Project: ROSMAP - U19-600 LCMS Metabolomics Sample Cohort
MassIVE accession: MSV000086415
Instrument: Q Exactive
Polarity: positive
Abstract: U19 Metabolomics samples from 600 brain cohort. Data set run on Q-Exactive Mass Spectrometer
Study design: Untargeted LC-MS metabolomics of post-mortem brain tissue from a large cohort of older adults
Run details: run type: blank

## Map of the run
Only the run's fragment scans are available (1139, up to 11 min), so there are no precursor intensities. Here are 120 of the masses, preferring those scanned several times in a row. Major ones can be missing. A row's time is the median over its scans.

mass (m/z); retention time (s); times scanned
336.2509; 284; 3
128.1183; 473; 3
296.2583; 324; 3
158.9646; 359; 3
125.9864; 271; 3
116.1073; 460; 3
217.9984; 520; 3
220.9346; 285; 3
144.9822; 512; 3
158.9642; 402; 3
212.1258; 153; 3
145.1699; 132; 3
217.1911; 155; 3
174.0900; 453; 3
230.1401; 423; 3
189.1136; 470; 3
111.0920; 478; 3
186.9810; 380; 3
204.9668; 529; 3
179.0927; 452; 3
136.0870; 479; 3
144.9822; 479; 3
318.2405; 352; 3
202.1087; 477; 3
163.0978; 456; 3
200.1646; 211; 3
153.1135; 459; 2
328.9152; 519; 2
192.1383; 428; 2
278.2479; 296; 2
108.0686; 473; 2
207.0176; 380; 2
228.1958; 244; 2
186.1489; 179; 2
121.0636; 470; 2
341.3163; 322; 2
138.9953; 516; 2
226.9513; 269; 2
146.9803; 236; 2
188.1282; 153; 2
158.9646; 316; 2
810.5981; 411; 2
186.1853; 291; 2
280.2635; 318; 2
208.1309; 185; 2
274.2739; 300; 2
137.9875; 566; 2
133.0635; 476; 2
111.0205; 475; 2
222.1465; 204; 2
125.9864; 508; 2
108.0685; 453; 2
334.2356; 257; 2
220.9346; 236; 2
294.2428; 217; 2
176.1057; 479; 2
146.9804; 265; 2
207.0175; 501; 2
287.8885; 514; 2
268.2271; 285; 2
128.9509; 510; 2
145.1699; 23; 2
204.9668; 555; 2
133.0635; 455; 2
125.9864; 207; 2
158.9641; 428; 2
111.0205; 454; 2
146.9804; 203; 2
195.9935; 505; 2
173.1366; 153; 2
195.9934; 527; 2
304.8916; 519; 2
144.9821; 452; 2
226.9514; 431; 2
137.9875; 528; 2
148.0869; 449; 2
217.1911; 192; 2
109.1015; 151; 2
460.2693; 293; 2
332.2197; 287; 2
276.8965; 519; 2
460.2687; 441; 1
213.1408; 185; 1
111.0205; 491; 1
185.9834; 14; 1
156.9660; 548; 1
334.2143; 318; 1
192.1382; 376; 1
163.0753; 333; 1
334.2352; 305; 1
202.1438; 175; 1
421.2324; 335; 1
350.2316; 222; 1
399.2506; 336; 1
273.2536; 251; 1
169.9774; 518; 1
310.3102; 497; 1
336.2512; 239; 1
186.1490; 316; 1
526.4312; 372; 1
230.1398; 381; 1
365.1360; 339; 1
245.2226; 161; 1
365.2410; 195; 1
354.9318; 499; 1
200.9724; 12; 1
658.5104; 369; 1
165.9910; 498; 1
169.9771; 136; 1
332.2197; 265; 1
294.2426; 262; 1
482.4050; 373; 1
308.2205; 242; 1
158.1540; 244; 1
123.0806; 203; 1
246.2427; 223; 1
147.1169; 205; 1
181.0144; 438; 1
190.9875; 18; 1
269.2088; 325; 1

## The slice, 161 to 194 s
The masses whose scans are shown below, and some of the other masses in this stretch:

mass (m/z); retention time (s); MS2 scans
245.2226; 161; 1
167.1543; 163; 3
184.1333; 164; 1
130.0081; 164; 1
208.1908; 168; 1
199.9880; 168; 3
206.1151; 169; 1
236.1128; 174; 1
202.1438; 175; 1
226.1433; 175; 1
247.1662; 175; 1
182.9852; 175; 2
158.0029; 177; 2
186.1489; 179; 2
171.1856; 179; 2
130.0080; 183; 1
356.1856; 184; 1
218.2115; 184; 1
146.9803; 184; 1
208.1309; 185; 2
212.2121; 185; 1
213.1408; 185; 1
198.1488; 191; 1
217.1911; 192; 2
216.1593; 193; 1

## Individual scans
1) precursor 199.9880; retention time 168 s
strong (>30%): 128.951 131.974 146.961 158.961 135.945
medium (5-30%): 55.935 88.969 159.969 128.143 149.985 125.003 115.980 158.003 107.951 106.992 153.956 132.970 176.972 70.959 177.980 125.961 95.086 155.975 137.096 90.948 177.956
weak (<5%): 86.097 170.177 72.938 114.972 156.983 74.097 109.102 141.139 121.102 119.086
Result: Likely inorganic or metal-containing ion.

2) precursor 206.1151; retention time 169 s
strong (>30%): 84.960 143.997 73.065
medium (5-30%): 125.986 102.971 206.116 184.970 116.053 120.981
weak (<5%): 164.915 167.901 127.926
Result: The ion is C10H17NNaO2+. This ion alone may not settle the call. Much of the strong signal is not assigned to this ion.

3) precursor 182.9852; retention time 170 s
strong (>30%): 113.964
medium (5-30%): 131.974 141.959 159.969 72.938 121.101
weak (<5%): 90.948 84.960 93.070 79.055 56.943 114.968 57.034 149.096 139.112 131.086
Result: Likely inorganic or metal-containing ion.

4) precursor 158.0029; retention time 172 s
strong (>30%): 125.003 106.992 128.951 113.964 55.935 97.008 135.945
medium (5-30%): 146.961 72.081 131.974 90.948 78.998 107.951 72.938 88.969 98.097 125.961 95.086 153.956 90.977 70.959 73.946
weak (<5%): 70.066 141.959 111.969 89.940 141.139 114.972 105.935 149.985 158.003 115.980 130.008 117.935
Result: Reads as iron adduct ion (FeC5H10O2+). This scan alone may not settle the call.

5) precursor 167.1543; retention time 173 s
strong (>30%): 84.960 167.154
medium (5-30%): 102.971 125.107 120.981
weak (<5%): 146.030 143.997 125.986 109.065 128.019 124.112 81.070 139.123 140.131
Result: Best ion formula, uncertain: C10H19N2+. The call may need more than this one scan. Much of the strong signal is not assigned to this ion.

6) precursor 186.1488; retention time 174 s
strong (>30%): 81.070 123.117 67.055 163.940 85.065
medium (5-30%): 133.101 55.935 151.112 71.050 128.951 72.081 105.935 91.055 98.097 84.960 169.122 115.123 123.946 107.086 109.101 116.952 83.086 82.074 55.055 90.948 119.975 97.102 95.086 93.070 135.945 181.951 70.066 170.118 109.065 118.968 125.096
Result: C10H20NO2+; most likely C10H16O2 as [M+NH4]+. No structure assigned.
Peak assignments: 55.055 C4H7+ loss of C6H13NO2; 67.055 C5H7+ loss of C5H13NO2; 71.050 C4H7O+ loss of C6H13NO; 81.070 C6H9+ loss of C4H11NO2; 83.086 C6H11+ loss of C4H9NO2; 85.065 C5H9O+ loss of C5H11NO; 91.055 C7H7+; 93.070 C7H9+; 95.086 C7H11+ loss of C3H9NO2; 97.102 C7H13+ loss of C3H7NO2; 107.086 C8H11+; 109.065 C7H9O+; 109.101 C8H13+ loss of C2H7NO2; 123.117 C9H15+ loss of CH5NO2; 125.096 C8H13O+ loss of C2H7NO; 133.101 C10H13+ loss of 2 H2O + NH3; 151.112 C10H15O+ loss of H2O + NH3; 169.122 C10H17O2+ loss of NH3; 170.118 C9H16NO2+ loss of CH4

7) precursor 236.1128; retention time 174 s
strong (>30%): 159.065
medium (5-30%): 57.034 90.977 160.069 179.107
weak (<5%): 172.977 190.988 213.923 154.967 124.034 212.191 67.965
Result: Likely triacetin, CC(=O)OCC(COC(C)=O)OC(C)=O (C9H14O6, [M+NH4]+).
Possible structures for C9H14O6 [M+NH4]+ (probability): triacetin, CC(=O)OCC(COC(C)=O)OC(C)=O, p=89%; none of these, p=11%
Peak assignments: 57.034 C3H5O+ loss of C6H13NO5; 159.065 C7H11O4+ loss of C2H7NO2

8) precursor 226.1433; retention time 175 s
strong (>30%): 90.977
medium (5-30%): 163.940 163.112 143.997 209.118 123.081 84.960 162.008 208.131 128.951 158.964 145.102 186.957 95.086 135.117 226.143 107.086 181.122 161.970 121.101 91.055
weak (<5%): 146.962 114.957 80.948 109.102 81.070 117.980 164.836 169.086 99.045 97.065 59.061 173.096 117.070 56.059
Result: Precursor loses NH3 to 209.118. By mass alone: 163.112 C11H15O+, 135.117 C10H15+, 123.081 C8H11O+, 121.101 C9H13+, 107.086 C8H11+, 95.086 C7H11+, 91.055 C7H7+. No formula scored well. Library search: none.

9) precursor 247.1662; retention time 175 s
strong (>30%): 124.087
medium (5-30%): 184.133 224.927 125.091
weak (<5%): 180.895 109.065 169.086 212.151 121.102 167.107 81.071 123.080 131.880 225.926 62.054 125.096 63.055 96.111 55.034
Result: Best ion formula, uncertain: C12H19N6+. This scan alone may not settle the call.
Peak assignments: 124.087 C6H10N3+ loss of C6H9N3

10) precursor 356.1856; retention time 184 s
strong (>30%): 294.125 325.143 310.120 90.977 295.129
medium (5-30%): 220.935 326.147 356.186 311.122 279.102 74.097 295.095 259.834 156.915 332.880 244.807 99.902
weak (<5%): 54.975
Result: The ion is C21H26NO4+. This scan alone may not settle the call.
Peak assignments: 74.097 C4H12N+; 279.102 C18H15O3+; 294.125 C19H18O3+•; 310.120 C19H18O4+•; 325.143 C20H21O4+ loss of CH5N; 356.186 precursor

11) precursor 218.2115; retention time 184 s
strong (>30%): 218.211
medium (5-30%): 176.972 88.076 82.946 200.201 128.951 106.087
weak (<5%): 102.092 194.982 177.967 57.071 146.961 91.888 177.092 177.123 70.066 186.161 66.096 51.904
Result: The ion is C12H28NO2+.

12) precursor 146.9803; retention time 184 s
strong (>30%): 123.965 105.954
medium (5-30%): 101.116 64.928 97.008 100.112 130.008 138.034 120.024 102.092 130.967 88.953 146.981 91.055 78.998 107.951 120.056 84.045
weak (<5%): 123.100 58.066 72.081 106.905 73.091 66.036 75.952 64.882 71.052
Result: Likely inorganic or metal-containing ion.

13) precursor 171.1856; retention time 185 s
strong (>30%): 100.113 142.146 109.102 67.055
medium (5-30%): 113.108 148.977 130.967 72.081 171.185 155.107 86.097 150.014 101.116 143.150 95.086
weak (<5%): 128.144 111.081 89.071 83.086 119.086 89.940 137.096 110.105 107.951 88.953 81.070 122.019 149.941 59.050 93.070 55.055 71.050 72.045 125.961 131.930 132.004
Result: C10H23N2+; most likely C10H22N2 as [M+H]+. No structure assigned.
Peak assignments: 67.055 C5H7+; 72.081 C4H10N+ loss of C6H13N; 83.086 C6H11+ loss of C4H12N2; 86.097 C5H12N+ loss of C5H11N; 100.113 C6H14N+ loss of C4H9N; 113.108 C6H13N2+ loss of C4H10; 128.144 C8H18N+ loss of C2H5N; 171.185 precursor

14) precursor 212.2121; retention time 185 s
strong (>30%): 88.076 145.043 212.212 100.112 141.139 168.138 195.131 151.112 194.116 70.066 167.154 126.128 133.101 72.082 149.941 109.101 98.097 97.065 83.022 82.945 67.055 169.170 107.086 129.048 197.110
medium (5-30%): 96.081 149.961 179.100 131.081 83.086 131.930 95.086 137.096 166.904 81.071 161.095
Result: The ion is C12H26N3+. This ion alone may not settle the call. Much of the strong signal is not assigned to this ion.

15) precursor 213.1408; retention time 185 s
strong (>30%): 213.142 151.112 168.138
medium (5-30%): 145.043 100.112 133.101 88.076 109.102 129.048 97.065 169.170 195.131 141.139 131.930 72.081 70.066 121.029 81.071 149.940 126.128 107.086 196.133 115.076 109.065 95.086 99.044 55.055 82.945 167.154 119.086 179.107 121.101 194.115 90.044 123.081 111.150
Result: Precursor loses H2O to 195.131. By mass alone: 141.139 C8H17N2+, 126.128 C8H16N+, 121.101 C9H13+, 119.086 C9H11+, 109.102 C8H13+, 107.086 C8H11+, 100.112 C6H14N+, 95.086 C7H11+, 72.081 C4H10N+. No formula scored well. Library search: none.

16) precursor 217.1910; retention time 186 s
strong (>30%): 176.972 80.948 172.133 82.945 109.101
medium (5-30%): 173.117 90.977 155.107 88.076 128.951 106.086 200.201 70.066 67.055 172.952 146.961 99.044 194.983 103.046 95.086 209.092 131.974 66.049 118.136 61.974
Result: The ion is C11H25N2O2+. This ion alone may not settle the call. Much of the strong signal is not assigned to this ion.

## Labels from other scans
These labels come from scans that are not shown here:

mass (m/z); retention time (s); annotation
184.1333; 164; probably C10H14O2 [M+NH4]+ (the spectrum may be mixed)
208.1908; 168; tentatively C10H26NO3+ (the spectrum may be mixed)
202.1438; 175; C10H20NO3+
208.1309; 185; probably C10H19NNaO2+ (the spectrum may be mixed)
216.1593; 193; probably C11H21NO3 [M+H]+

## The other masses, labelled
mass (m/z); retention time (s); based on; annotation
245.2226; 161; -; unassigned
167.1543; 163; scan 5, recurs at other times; tentatively C10H19N2+ (the spectrum may be mixed) (perhaps background, or a peak's tail)
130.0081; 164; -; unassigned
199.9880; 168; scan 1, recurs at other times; probably an inorganic or metal-containing ion (perhaps background, or a peak's tail)
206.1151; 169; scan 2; probably C10H17NNaO2+ (the spectrum may be mixed)
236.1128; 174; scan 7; likely triacetin, C9H14O6 [M+NH4]+
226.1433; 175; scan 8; unassigned
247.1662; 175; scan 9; tentatively C12H19N6+
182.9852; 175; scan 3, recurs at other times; probably an inorganic or metal-containing ion (perhaps background, or a peak's tail)
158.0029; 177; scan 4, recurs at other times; probably an iron adduct ion (perhaps background, or a peak's tail)
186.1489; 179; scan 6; probably C10H16O2 [M+NH4]+
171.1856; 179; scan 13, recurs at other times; probably C10H22N2 [M+H]+ (perhaps background, or a peak's tail)
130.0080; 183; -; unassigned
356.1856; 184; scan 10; probably C21H26NO4+
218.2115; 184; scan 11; probably C12H28NO2+
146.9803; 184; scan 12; probably an inorganic or metal-containing ion
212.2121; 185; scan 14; probably C12H26N3+ (the spectrum may be mixed)
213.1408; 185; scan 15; unassigned
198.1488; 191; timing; probably [M+H-H2O]+ of the molecule that gives 216.1593 (C11H21NO3)
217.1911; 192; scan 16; probably C11H25N2O2+ (the spectrum may be mixed)

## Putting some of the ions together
- At 193 s, 2 masses probably come from one molecule, C11H21NO3: 216.1593 [M+H]+ and 198.1488 [M+H-H2O]+.